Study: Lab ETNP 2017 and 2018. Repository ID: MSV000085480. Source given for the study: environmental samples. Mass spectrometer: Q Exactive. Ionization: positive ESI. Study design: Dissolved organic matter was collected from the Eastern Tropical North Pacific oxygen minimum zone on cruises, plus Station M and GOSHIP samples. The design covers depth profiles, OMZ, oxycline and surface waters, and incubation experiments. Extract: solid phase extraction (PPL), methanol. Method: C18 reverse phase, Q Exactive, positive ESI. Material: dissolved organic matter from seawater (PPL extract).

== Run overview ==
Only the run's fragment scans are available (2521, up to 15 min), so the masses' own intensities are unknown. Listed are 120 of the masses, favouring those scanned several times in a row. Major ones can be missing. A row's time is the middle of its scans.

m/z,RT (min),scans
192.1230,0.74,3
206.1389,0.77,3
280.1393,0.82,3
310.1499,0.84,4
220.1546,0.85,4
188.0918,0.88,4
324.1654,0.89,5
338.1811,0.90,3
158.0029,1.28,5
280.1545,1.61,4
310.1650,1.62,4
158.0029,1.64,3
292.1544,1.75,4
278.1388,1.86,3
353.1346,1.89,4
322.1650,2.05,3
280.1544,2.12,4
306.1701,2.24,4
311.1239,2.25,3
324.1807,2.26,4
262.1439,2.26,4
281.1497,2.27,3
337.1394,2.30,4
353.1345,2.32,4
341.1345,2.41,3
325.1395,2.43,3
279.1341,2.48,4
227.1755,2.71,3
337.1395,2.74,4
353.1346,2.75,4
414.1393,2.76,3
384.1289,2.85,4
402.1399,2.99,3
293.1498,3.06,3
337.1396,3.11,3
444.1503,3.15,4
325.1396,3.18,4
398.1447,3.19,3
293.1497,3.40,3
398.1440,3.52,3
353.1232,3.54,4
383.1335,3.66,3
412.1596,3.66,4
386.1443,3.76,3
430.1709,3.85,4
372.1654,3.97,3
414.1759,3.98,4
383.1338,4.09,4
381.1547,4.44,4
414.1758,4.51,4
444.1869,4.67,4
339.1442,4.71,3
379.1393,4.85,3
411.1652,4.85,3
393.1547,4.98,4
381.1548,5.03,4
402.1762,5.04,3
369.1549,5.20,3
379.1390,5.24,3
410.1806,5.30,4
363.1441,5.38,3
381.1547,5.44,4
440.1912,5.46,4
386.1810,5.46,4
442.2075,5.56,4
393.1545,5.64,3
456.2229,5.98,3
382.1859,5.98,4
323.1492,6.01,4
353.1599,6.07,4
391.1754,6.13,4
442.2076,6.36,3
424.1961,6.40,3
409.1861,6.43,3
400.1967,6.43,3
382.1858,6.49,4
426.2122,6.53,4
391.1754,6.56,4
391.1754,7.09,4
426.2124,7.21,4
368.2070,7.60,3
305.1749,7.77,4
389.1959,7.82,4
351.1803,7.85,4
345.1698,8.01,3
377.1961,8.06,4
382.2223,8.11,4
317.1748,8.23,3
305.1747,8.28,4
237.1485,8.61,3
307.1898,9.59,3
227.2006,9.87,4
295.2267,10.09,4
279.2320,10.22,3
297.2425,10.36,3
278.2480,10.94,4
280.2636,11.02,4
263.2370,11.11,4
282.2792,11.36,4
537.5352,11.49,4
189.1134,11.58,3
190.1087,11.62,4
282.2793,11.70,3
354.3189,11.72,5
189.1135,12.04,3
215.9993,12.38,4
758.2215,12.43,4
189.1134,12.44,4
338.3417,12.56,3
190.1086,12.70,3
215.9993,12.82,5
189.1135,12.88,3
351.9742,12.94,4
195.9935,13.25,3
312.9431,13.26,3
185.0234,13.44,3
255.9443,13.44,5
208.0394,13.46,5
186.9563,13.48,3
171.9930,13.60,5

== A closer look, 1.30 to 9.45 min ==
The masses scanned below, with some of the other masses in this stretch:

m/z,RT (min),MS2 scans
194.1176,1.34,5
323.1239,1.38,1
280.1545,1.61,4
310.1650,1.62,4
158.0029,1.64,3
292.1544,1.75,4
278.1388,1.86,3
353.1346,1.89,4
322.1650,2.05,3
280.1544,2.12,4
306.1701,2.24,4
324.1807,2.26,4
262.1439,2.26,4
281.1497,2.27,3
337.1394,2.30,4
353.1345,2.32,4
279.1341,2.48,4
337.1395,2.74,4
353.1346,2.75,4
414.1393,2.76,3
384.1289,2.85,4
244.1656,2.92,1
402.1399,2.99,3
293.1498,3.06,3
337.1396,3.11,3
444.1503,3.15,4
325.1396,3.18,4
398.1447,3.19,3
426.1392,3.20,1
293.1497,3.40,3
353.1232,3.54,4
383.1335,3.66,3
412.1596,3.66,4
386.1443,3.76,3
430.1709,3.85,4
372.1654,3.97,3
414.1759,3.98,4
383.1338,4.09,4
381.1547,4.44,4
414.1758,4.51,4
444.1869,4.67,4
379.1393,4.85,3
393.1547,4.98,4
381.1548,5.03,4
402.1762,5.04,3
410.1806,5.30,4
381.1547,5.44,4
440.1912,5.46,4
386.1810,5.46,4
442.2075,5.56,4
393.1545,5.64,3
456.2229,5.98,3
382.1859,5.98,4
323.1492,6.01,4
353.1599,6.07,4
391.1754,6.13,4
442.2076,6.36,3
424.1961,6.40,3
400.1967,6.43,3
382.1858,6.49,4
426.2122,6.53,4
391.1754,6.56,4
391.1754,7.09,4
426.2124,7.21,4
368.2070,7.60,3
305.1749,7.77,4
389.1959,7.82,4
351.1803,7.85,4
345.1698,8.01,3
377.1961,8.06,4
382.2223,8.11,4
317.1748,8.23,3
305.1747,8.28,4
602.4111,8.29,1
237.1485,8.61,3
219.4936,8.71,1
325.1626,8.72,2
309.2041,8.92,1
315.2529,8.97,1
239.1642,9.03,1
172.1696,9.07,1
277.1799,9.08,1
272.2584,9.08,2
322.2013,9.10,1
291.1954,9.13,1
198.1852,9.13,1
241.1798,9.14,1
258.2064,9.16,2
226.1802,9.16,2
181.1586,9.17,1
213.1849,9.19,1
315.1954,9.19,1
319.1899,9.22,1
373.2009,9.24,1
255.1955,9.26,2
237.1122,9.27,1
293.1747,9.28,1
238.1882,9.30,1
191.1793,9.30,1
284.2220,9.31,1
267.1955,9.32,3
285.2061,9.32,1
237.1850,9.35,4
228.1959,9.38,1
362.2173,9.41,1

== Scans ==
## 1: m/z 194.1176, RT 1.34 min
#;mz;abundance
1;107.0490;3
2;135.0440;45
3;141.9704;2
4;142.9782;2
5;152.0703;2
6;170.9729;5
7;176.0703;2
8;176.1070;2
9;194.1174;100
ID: Ion formula C11H16NO2+; adduct and structure open.
Fragment ions: 107.0490 = C7H7O+ loss of C4H9NO; 135.0440 = C8H7O2+ loss of C3H9N; 176.1070 = C11H14NO+ loss of H2O; 194.1174 = C11H16NO2+ precursor

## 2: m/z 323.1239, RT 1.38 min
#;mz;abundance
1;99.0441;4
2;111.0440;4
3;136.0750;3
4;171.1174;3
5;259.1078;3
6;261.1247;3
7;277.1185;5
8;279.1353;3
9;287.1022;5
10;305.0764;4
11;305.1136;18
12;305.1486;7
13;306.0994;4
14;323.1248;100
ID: Ion formula C15H19N2O6+; adduct and structure open.
Fragment ions: 99.0441 = C5H7O2+; 111.0440 = C6H7O2+; 136.0750 = C8H10NO+; 171.1174 = C13H15+; 259.1078 = C14H15N2O3+ loss of CH2O2 + H2O; 277.1185 = C14H17N2O4+ loss of CH2O2; 287.1022 = C15H15N2O4+ loss of 2 H2O; 305.1136 = C15H17N2O5+ loss of H2O; 323.1248 = C15H19N2O6+ precursor

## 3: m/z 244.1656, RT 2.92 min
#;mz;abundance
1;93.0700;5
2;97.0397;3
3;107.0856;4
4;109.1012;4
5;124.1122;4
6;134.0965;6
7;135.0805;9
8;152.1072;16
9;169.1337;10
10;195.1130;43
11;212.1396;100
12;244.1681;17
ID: C11H22N3O3+; most likely C11H21N3O3 as [M+H]+. No structure assigned.
Fragment ions: 93.0700 = C7H9+; 107.0856 = C8H11+; 124.1122 = C8H14N+; 134.0965 = C9H12N+; 135.0805 = C9H11O+; 152.1072 = C9H14NO+ loss of C2H8N2O2; 169.1337 = C9H17N2O+ loss of C2H5NO2; 195.1130 = C10H15N2O2+; 212.1396 = C10H18N3O2+ loss of CH4O; 244.1681 = C11H22N3O3+ precursor

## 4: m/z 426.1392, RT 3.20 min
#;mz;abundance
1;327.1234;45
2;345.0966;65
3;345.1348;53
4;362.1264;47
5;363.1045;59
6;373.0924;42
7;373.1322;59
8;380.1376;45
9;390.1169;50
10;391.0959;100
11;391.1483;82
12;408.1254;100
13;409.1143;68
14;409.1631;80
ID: Ion formula C19H24NO10+; adduct and structure open. Another ion of the same compound would help confirm this.

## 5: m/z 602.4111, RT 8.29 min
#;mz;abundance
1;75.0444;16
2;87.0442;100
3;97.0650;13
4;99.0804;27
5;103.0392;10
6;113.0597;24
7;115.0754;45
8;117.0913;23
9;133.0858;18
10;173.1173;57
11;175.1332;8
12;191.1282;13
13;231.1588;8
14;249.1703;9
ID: C28H60NO12+; most likely C28H56O12 as [M+NH4]+. No structure assigned.
Fragment ions: 75.0444 = C3H7O2+; 87.0442 = C4H7O2+; 97.0650 = C6H9O+; 99.0804 = C6H11O+; 103.0392 = C4H7O3+; 113.0597 = C6H9O2+; 115.0754 = C6H11O2+; 117.0913 = C6H13O2+; 133.0858 = C6H13O3+; 173.1173 = C9H17O3+; 175.1332 = C9H19O3+; 191.1282 = C9H19O4+; 231.1588 = C12H23O4+; 249.1703 = C12H25O5+

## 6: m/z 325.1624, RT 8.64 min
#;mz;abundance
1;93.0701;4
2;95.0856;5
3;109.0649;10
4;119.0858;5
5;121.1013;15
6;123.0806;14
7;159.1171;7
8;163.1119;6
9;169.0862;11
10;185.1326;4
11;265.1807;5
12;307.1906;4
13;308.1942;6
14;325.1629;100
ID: Ion formula probably C15H26NaO6+. Another ion of the same compound would help confirm this.
Fragment ions: 93.0701 = C7H9+; 95.0856 = C7H11+; 109.0649 = C7H9O+; 119.0858 = C9H11+; 121.1013 = C9H13+; 123.0806 = C8H11O+; 159.1171 = C12H15+; 163.1119 = C11H15O+; 169.0862 = C9H13O3+; 185.1326 = C14H17+; 325.1629 = C15H26NaO6+ precursor

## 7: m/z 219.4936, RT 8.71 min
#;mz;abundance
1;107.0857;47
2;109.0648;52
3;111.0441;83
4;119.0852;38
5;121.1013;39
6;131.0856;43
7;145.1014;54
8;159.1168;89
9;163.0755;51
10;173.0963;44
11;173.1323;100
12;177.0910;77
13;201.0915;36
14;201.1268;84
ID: Formula: undetermined. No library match.

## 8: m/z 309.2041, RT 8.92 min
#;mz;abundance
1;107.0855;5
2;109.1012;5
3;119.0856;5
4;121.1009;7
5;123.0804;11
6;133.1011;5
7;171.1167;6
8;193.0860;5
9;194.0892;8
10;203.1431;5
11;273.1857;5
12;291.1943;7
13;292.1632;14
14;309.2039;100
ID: Neutral losses: H2O to 291.1943. Fragments with one fitting formula: 133.1011 C10H13+, 123.0804 C8H11O+, 121.1009 C9H13+, 109.1012 C8H13+, 107.0855 C8H11+. Formula: undetermined. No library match.

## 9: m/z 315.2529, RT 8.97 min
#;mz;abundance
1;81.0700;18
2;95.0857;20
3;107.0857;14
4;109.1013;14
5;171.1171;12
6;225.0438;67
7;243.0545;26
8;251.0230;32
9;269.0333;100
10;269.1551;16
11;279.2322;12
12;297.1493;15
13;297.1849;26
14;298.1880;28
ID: Ion formula probably C18H35O4+. Much of the strong signal is not assigned to this ion.

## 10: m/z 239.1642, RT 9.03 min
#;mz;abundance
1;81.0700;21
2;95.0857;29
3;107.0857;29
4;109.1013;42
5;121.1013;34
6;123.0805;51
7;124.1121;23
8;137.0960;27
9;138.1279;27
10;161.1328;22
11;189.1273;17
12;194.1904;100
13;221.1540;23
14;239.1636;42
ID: C14H23O3+; most likely C14H22O3 as [M+H]+. No structure assigned.
Fragment ions: 81.0700 = C6H9+; 95.0857 = C7H11+; 107.0857 = C8H11+; 109.1013 = C8H13+; 121.1013 = C9H13+; 123.0805 = C8H11O+; 137.0960 = C9H13O+; 161.1328 = C12H17+ loss of C2H6O3; 189.1273 = C13H17O+; 221.1540 = C14H21O2+ loss of H2O; 239.1636 = C14H23O3+ precursor

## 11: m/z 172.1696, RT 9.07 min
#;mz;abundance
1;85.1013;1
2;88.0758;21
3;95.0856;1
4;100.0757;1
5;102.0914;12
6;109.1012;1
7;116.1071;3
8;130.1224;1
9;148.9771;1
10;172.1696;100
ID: C10H22NO+; most likely C10H21NO as [M+H]+. No structure assigned.
Fragment ions: 85.1013 = C6H13+ loss of C4H9NO; 88.0758 = C4H10NO+ loss of C6H12; 100.0757 = C5H10NO+ loss of C5H12; 102.0914 = C5H12NO+ loss of C5H10; 116.1071 = C6H14NO+ loss of C4H8; 172.1696 = C10H22NO+ precursor
Candidates for C10H21NO [M+H]+, with the chance of each: Decanamide, CCCCCCCCCC(N)=O (0.20); other (0.80)

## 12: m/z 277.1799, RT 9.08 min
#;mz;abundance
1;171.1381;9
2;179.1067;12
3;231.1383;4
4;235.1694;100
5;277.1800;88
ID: Ion formula C17H25O3+; adduct and structure open.
Fragment ions: 171.1381 = C10H19O2+; 179.1067 = C11H15O2+ loss of C6H10O; 235.1694 = C15H23O2+ loss of C2H2O; 277.1800 = C17H25O3+ precursor

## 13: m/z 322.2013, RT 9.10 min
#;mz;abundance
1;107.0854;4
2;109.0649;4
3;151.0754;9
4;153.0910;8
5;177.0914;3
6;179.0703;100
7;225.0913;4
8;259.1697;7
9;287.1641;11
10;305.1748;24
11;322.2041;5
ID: C18H28NO4+; most likely C18H24O4 as [M+NH4]+. No structure assigned.
Fragment ions: 107.0854 = C8H11+; 151.0754 = C9H11O2+; 153.0910 = C9H13O2+; 179.0703 = C10H11O3+; 259.1697 = C17H23O2+ loss of CH5NO2; 287.1641 = C18H23O3+ loss of H2O + NH3; 305.1748 = C18H25O4+ loss of NH3; 322.2041 = C18H28NO4+ precursor

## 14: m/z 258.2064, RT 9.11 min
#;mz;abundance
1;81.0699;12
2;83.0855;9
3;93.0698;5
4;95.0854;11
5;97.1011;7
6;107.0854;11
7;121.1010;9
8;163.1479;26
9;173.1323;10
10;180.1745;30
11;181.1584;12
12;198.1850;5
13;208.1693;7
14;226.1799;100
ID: C14H28NO3+; most likely C14H27NO3 as [M+H]+. No structure assigned. Class: Fatty Acyls.
Fragment ions: 81.0699 = C6H9+; 83.0855 = C6H11+; 93.0698 = C7H9+; 95.0854 = C7H11+; 97.1011 = C7H13+; 107.0854 = C8H11+; 121.1010 = C9H13+; 163.1479 = C12H19+; 173.1323 = C13H17+; 180.1745 = C12H22N+ loss of C2H6O3; 181.1584 = C12H21O+ loss of C2H7NO2; 198.1850 = C12H24NO+ loss of C2H4O2; 208.1693 = C13H22NO+; 226.1799 = C13H24NO2+ loss of CH4O
Candidates for C14H27NO3 [M+H]+, with the chance of each: COC(=O)CCCCCCCCCCCC(N)=O (in silico) (0.09); 14-amino-14-oxotetradecanoic acid, NC(=O)CCCCCCCCCCCCC(=O)O (in silico) (0.03); other (0.88)

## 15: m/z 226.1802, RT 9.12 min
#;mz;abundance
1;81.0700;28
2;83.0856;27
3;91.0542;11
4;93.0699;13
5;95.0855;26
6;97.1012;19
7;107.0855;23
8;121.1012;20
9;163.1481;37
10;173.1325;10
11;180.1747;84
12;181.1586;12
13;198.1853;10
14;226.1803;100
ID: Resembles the [M+H-H2O]+ spectrum of Brassylic acid (O=C(O)CCCCCCCCCCCC(=O)O, m/z 227.1642); the precursor differs by +HN -O. That gives C13H24NO2+. Most simply O replaced by NH (such as acid to amide), position undetermined. Treat the relationship as a lead only.
Fragment ions: 81.0700 = C6H9+; 83.0856 = C6H11+; 91.0542 = C7H7+; 93.0699 = C7H9+; 95.0855 = C7H11+; 97.1012 = C7H13+; 107.0855 = C8H11+; 121.1012 = C9H13+; 163.1481 = C12H19+ loss of CH5NO2; 173.1325 = C13H17+ loss of 2 H2O + NH3; 180.1747 = C12H22N+ loss of CH2O2; 181.1586 = C12H21O+ loss of CH3NO; 226.1803 = C13H24NO2+ precursor

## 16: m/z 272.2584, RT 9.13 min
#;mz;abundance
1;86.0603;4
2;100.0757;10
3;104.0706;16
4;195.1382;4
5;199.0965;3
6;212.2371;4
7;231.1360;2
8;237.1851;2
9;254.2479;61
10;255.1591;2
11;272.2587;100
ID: C16H34NO2+; most likely C16H33NO2 as [M+H]+. No structure assigned.
Fragment ions: 86.0603 = C4H8NO+; 100.0757 = C5H10NO+; 104.0706 = C4H10NO2+; 212.2371 = C14H30N+ loss of C2H4O2; 254.2479 = C16H32NO+ loss of H2O; 272.2587 = C16H34NO2+ precursor
Candidates for C16H33NO2 [M+H]+, with the chance of each: CCCCCCCCCCCCN1CCOC(O)C1 (in silico) (0.11); other (0.89)

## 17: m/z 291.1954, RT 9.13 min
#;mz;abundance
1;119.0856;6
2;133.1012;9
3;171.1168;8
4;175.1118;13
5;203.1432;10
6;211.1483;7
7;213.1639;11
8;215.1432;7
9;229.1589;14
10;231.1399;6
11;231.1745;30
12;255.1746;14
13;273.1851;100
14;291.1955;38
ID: C18H27O3+; most likely C18H26O3 as [M+H]+. No structure assigned.
Fragment ions: 119.0856 = C9H11+; 133.1012 = C10H13+; 171.1168 = C13H15+; 175.1118 = C12H15O+; 203.1432 = C14H19O+ loss of C4H8O2; 211.1483 = C16H19+; 213.1639 = C16H21+ loss of C2H6O3; 215.1432 = C15H19O+ loss of C3H8O2; 229.1589 = C16H21O+ loss of C2H6O2; 231.1745 = C16H23O+ loss of C2H4O2; 255.1746 = C18H23O+ loss of 2 H2O; 273.1851 = C18H25O2+ loss of H2O; 291.1955 = C18H27O3+ precursor

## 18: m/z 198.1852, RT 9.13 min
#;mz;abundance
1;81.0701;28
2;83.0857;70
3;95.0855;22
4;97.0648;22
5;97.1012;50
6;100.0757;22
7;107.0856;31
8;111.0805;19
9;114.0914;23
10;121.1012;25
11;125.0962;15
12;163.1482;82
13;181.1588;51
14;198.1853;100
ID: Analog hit: 3-hydroxylauric acid | CCCCCCCCCC(O)CC(=O)O | [M+H-H2O]+ | delta -0.9840 | +HN -O. That gives C12H24NO+. Probably O replaced by NH (such as acid to amide); the site is not known.
Fragment ions: 81.0701 = C6H9+; 83.0857 = C6H11+; 95.0855 = C7H11+; 97.0648 = C6H9O+; 97.1012 = C7H13+; 100.0757 = C5H10NO+ loss of C7H14; 107.0856 = C8H11+; 111.0805 = C7H11O+ loss of C5H13N; 114.0914 = C6H12NO+ loss of C6H12; 121.1012 = C9H13+; 125.0962 = C8H13O+ loss of C4H11N; 163.1482 = C12H19+ loss of H2O + NH3; 181.1588 = C12H21O+ loss of NH3; 198.1853 = C12H24NO+ precursor

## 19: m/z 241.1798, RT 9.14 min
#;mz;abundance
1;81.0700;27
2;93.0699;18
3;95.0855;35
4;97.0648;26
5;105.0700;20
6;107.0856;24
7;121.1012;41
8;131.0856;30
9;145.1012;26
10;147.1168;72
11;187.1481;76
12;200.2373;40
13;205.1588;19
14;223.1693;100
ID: A weak lead: FA 14:2;O, C14H24O3, [M+H]+.
Fragment ions: 81.0700 = C6H9+; 93.0699 = C7H9+; 95.0855 = C7H11+; 97.0648 = C6H9O+; 105.0700 = C8H9+; 107.0856 = C8H11+; 121.1012 = C9H13+; 131.0856 = C10H11+; 145.1012 = C11H13+; 147.1168 = C11H15+; 187.1481 = C14H19+ loss of 3 H2O; 205.1588 = C14H21O+ loss of 2 H2O; 223.1693 = C14H23O2+ loss of H2O

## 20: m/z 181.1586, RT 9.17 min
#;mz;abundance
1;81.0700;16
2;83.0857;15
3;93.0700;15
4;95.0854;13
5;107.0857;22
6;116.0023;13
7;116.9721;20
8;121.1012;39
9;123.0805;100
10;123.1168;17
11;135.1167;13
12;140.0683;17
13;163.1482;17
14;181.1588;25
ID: Ion formula C12H21O+; adduct and structure open.
Fragment ions: 81.0700 = C6H9+; 83.0857 = C6H11+ loss of C6H10O; 93.0700 = C7H9+ loss of C5H12O; 95.0854 = C7H11+ loss of C5H10O; 107.0857 = C8H11+ loss of C4H10O; 121.1012 = C9H13+ loss of C3H8O; 123.0805 = C8H11O+ loss of C4H10; 123.1168 = C9H15+ loss of C3H6O; 135.1167 = C10H15+ loss of C2H6O; 163.1482 = C12H19+ loss of H2O; 181.1588 = C12H21O+ precursor

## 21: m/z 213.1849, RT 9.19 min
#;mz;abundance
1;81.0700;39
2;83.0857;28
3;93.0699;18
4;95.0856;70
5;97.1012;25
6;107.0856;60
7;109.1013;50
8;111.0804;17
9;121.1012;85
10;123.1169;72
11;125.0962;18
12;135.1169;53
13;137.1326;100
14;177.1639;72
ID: C13H25O2+; most likely C13H24O2 as [M+H]+. No structure assigned.
Fragment ions: 81.0700 = C6H9+; 83.0857 = C6H11+; 93.0699 = C7H9+; 95.0856 = C7H11+; 97.1012 = C7H13+; 107.0856 = C8H11+; 109.1013 = C8H13+; 111.0804 = C7H11O+; 123.1169 = C9H15+ loss of C4H10O2; 125.0962 = C8H13O+ loss of C5H12O; 135.1169 = C10H15+; 137.1326 = C10H17+ loss of C3H8O2; 177.1639 = C13H21+ loss of 2 H2O

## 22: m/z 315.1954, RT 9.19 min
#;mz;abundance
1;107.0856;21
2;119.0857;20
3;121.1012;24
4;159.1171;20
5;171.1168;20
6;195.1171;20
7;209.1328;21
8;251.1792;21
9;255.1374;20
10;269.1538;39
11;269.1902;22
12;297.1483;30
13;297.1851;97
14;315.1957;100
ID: Ion formula C20H27O3+; adduct and structure open.
Fragment ions: 107.0856 = C8H11+; 119.0857 = C9H11+; 121.1012 = C9H13+; 159.1171 = C12H15+; 171.1168 = C13H15+; 195.1171 = C15H15+; 209.1328 = C16H17+; 251.1792 = C19H23+ loss of CH2O2 + H2O; 255.1374 = C17H19O2+ loss of C3H8O; 269.1538 = C18H21O2+ loss of C2H6O; 269.1902 = C19H25O+ loss of CH2O2; 297.1851 = C20H25O2+ loss of H2O; 315.1957 = C20H27O3+ precursor

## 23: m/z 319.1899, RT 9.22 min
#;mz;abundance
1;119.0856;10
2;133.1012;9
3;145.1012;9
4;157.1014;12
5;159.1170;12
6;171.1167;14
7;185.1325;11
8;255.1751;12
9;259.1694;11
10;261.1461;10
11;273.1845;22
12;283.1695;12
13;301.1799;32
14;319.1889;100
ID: Level 3: related to the [M+H]+ ion of parthenolide, C=C1C(=O)OC2C1CCC(C)=CCCC1(C)OC21, with +C4H6O (+70.0419 Da). That gives C19H26O4 ([M+H]+). The link is tentative.
Fragment ions: 119.0856 = C9H11+; 133.1012 = C10H13+; 145.1012 = C11H13+; 157.1014 = C12H13+; 159.1170 = C12H15+; 171.1167 = C13H15+; 185.1325 = C14H17+; 255.1751 = C18H23O+ loss of CH2O2 + H2O; 259.1694 = C17H23O2+ loss of C2H4O2; 273.1845 = C18H25O2+ loss of CH2O2; 283.1695 = C19H23O2+ loss of 2 H2O; 301.1799 = C19H25O3+ loss of H2O; 319.1889 = C19H27O4+ precursor

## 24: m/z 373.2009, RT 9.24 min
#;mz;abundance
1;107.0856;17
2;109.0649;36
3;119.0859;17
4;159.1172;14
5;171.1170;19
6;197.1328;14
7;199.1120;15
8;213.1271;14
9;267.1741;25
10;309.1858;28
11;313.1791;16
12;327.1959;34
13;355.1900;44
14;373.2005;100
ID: Ion formula C22H29O5+; adduct and structure open.
Fragment ions: 107.0856 = C8H11+; 109.0649 = C7H9O+; 119.0859 = C9H11+; 159.1172 = C12H15+; 171.1170 = C13H15+; 197.1328 = C15H17+; 199.1120 = C14H15O+; 213.1271 = C15H17O+; 267.1741 = C19H23O+; 309.1858 = C21H25O2+ loss of CH2O2 + H2O; 313.1791 = C20H25O3+ loss of C2H4O2; 327.1959 = C21H27O3+ loss of CH2O2; 355.1900 = C22H27O4+ loss of H2O; 373.2005 = C22H29O5+ precursor

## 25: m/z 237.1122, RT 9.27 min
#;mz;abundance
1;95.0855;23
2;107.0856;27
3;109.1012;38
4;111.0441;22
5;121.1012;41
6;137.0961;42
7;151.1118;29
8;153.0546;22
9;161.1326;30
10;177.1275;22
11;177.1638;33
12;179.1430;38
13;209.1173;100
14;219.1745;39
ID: Ion formula C13H17O4+; adduct and structure open.
Fragment ions: 95.0855 = C7H11+; 107.0856 = C8H11+; 109.1012 = C8H13+; 111.0441 = C6H7O2+; 121.1012 = C9H13+; 137.0961 = C9H13O+; 151.1118 = C10H15O+ loss of C3H2O3; 153.0546 = C8H9O3+ loss of C5H8O; 209.1173 = C12H17O3+ loss of CO

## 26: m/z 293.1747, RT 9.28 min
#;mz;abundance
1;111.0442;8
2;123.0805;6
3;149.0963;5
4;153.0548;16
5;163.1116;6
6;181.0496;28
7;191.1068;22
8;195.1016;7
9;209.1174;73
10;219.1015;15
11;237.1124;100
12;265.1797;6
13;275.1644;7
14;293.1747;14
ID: C17H25O4+; most likely C17H24O4 as [M+H]+. No structure assigned.
Fragment ions: 111.0442 = C6H7O2+; 123.0805 = C8H11O+; 149.0963 = C10H13O+; 153.0548 = C8H9O3+; 163.1116 = C11H15O+; 181.0496 = C9H9O4+; 191.1068 = C12H15O2+; 195.1016 = C11H15O3+ loss of C6H10O; 209.1174 = C12H17O3+ loss of C5H8O; 219.1015 = C13H15O3+ loss of C4H10O; 237.1124 = C13H17O4+ loss of C4H8; 265.1797 = C16H25O3+ loss of CO; 275.1644 = C17H23O3+ loss of H2O; 293.1747 = C17H25O4+ precursor

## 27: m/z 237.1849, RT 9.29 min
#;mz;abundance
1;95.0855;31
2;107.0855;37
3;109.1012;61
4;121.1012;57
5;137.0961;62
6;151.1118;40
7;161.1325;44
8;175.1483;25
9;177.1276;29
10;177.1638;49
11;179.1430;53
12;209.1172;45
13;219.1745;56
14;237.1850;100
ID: Ion formula C15H25O2+; adduct and structure open.
Fragment ions: 95.0855 = C7H11+; 107.0855 = C8H11+; 109.1012 = C8H13+; 121.1012 = C9H13+; 137.0961 = C9H13O+; 151.1118 = C10H15O+ loss of C5H10O; 161.1325 = C12H17+ loss of C3H8O2; 175.1483 = C13H19+ loss of C2H6O2; 177.1276 = C12H17O+ loss of C3H8O; 177.1638 = C13H21+ loss of C2H4O2; 179.1430 = C12H19O+ loss of C3H6O; 219.1745 = C15H23O+ loss of H2O; 237.1850 = C15H25O2+ precursor

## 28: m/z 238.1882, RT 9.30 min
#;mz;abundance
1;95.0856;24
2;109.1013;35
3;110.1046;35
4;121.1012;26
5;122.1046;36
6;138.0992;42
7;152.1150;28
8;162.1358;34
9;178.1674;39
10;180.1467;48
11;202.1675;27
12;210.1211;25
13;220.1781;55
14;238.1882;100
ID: Ion formula C15H25O2+; adduct and structure open. The selected precursor is its M+1 isotope peak.

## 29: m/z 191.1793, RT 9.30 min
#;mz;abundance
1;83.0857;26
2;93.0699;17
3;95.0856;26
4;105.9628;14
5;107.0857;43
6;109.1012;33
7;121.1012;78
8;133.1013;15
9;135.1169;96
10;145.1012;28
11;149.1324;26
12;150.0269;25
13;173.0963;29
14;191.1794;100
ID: Ion formula C14H23+; adduct and structure open.
Fragment ions: 83.0857 = C6H11+; 93.0699 = C7H9+ loss of C7H14; 95.0856 = C7H11+ loss of C7H12; 107.0857 = C8H11+ loss of C6H12; 109.1012 = C8H13+ loss of C6H10; 121.1012 = C9H13+ loss of C5H10; 133.1013 = C10H13+ loss of C4H10; 135.1169 = C10H15+ loss of C4H8; 149.1324 = C11H17+ loss of C3H6; 191.1794 = C14H23+ precursor

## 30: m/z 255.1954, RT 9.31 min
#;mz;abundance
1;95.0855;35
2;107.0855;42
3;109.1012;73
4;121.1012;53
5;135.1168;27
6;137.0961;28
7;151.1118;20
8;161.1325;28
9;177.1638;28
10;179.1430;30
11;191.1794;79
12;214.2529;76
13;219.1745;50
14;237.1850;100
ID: Ion formula C15H27O3+; adduct and structure open.
Fragment ions: 95.0855 = C7H11+; 107.0855 = C8H11+; 109.1012 = C8H13+; 121.1012 = C9H13+; 135.1168 = C10H15+; 137.0961 = C9H13O+; 151.1118 = C10H15O+; 161.1325 = C12H17+; 177.1638 = C13H21+ loss of C2H6O3; 179.1430 = C12H19O+ loss of C3H8O2; 191.1794 = C14H23+ loss of CH2O2 + H2O; 219.1745 = C15H23O+ loss of 2 H2O; 237.1850 = C15H25O2+ loss of H2O

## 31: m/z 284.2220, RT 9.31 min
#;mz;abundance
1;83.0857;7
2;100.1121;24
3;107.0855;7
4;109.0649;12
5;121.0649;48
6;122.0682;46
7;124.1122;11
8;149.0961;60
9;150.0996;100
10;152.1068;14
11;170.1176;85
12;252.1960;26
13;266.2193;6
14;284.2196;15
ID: C16H30NO3+; most likely C16H29NO3 as [M+H]+. No structure assigned.
Fragment ions: 83.0857 = C6H11+; 100.1121 = C6H14N+; 107.0855 = C8H11+; 109.0649 = C7H9O+; 121.0649 = C8H9O+; 124.1122 = C8H14N+; 149.0961 = C10H13O+; 170.1176 = C9H16NO2+; 252.1960 = C15H26NO2+ loss of CH4O; 284.2196 = C16H30NO3+ precursor

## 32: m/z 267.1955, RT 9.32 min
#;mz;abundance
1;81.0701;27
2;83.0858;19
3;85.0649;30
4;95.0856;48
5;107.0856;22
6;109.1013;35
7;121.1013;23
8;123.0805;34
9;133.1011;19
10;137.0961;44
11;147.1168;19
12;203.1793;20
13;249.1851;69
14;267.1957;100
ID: Ion formula C16H27O3+; adduct and structure open.
Fragment ions: 81.0701 = C6H9+; 83.0858 = C6H11+; 85.0649 = C5H9O+; 95.0856 = C7H11+; 107.0856 = C8H11+; 109.1013 = C8H13+; 121.1013 = C9H13+; 123.0805 = C8H11O+; 133.1011 = C10H13+; 137.0961 = C9H13O+; 147.1168 = C11H15+; 203.1793 = C15H23+ loss of CH2O2 + H2O; 249.1851 = C16H25O2+ loss of H2O; 267.1957 = C16H27O3+ precursor

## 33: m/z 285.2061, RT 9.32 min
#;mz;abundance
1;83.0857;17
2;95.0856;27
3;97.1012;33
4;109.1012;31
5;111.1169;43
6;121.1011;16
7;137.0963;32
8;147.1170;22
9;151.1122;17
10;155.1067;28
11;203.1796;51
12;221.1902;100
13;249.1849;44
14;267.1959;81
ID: Ion formula C16H29O4+; adduct and structure open.
Fragment ions: 83.0857 = C6H11+; 95.0856 = C7H11+; 97.1012 = C7H13+; 109.1012 = C8H13+; 111.1169 = C8H15+; 121.1011 = C9H13+; 137.0963 = C9H13O+; 147.1170 = C11H15+; 151.1122 = C10H15O+; 155.1067 = C9H15O2+; 203.1796 = C15H23+; 221.1902 = C15H25O+ loss of CH2O2 + H2O; 249.1849 = C16H25O2+ loss of 2 H2O; 267.1959 = C16H27O3+ loss of H2O

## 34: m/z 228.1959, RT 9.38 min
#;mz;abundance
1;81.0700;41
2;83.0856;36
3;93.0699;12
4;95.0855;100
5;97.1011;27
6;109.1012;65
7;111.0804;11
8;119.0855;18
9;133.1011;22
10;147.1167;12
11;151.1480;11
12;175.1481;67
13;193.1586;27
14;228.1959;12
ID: Ion formula C13H26NO2+; adduct and structure open.
Fragment ions: 81.0700 = C6H9+; 83.0856 = C6H11+; 93.0699 = C7H9+; 95.0855 = C7H11+; 97.1011 = C7H13+; 109.1012 = C8H13+; 111.0804 = C7H11O+; 119.0855 = C9H11+; 133.1011 = C10H13+; 147.1167 = C11H15+; 151.1480 = C11H19+ loss of C2H7NO2; 175.1481 = C13H19+ loss of 2 H2O + NH3; 193.1586 = C13H21O+ loss of H2O + NH3; 228.1959 = C13H26NO2+ precursor

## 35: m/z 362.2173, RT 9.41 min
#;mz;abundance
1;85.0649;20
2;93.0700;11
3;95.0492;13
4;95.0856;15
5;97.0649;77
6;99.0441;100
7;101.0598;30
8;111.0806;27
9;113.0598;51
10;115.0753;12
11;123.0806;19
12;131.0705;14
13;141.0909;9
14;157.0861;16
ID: C17H32NO7+; most likely C17H28O7 as [M+NH4]+. No structure assigned.
Fragment ions: 85.0649 = C5H9O+; 93.0700 = C7H9+; 95.0492 = C6H7O+; 95.0856 = C7H11+; 97.0649 = C6H9O+; 99.0441 = C5H7O2+; 101.0598 = C5H9O2+; 111.0806 = C7H11O+; 113.0598 = C6H9O2+; 115.0753 = C6H11O2+; 123.0806 = C8H11O+; 131.0705 = C6H11O3+; 141.0909 = C8H13O2+; 157.0861 = C8H13O3+

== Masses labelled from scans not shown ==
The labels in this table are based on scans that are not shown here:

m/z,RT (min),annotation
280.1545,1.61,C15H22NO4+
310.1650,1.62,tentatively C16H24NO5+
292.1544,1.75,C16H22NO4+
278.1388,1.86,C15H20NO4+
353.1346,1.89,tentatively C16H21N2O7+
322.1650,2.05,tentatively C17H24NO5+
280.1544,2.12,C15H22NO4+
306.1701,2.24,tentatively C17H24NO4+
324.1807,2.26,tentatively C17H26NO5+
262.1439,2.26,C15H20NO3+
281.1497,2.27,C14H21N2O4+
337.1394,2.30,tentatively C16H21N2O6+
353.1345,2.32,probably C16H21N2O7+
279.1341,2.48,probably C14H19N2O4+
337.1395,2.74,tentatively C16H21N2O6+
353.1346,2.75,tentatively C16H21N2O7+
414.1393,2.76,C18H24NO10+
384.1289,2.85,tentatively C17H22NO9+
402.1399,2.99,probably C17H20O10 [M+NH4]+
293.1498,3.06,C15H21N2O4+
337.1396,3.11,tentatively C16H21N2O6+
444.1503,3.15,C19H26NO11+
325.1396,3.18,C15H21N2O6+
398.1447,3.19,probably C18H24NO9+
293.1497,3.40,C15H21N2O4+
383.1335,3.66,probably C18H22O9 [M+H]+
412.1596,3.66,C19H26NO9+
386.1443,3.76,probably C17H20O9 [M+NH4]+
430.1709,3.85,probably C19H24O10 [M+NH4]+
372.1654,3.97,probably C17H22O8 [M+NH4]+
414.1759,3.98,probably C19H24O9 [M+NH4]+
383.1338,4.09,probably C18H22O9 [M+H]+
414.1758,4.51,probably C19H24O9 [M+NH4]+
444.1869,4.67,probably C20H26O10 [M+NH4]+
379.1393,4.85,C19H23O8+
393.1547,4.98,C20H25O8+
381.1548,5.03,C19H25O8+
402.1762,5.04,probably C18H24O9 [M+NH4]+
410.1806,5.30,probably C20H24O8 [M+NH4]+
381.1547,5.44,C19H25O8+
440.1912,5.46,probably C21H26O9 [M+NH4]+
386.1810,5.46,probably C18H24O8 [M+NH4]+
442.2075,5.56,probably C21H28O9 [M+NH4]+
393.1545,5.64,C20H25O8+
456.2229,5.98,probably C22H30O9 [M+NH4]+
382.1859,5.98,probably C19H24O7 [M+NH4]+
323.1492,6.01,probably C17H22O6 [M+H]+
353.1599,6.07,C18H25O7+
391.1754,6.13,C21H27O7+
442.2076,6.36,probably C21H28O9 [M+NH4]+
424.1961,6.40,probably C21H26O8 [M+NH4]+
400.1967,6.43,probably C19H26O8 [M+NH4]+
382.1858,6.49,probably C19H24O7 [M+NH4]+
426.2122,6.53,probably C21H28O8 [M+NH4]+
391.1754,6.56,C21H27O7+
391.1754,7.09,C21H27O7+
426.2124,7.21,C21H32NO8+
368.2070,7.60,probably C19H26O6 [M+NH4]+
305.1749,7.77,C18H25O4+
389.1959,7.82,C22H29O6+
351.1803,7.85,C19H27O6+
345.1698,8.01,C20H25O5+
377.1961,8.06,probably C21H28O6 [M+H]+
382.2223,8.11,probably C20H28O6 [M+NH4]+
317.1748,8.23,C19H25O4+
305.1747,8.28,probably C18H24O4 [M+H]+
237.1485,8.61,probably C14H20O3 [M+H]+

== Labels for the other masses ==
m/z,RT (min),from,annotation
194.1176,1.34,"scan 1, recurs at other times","C11H16NO2+ (perhaps background, or a peak's tail)"
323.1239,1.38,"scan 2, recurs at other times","C15H19N2O6+ (perhaps background, or a peak's tail)"
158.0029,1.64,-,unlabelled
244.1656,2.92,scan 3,probably C11H21N3O3 [M+H]+
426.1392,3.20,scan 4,probably C19H24NO10+
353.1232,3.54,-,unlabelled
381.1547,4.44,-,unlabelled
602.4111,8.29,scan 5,probably C28H56O12 [M+NH4]+
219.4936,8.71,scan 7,unlabelled
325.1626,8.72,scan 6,tentatively C15H26NaO6+
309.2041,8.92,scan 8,unlabelled
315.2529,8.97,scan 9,tentatively C18H35O4+ (the spectrum may be mixed)
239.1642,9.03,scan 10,probably C14H22O3 [M+H]+
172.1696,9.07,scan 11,probably C10H21NO [M+H]+
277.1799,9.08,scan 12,C17H25O3+
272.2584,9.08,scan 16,probably C16H33NO2 [M+H]+
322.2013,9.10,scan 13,probably C18H24O4 [M+NH4]+
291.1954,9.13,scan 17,probably C18H26O3 [M+H]+
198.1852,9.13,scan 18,C12H24NO+
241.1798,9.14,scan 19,"tentatively FA 14:2;O, C14H24O3 [M+H]+"
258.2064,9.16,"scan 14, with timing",probably [M+NH4]+ of the molecule that gives 241.1798 (tentatively FA 14:2;O)
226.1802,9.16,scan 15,C13H24NO2+
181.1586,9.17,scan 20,C12H21O+
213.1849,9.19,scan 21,probably C13H24O2 [M+H]+
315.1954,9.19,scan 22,C20H27O3+
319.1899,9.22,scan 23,probably C19H26O4 [M+H]+
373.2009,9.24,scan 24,C22H29O5+
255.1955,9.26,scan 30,C15H27O3+
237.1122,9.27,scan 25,C13H17O4+
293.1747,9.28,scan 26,probably C17H24O4 [M+H]+
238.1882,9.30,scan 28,perhaps an isotope peak of C15H25O2+
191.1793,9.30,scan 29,C14H23+
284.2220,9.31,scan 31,probably C16H29NO3 [M+H]+
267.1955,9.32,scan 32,C16H27O3+
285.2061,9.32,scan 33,C16H29O4+
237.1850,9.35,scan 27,C15H25O2+
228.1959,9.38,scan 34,C13H26NO2+
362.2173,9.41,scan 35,probably C17H28O7 [M+NH4]+

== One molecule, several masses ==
- At 9.14 min, 2 masses probably come from one molecule, tentatively FA 14:2;O (C14H24O3): 241.1798 [M+H]+ and 258.2064 [M+NH4]+.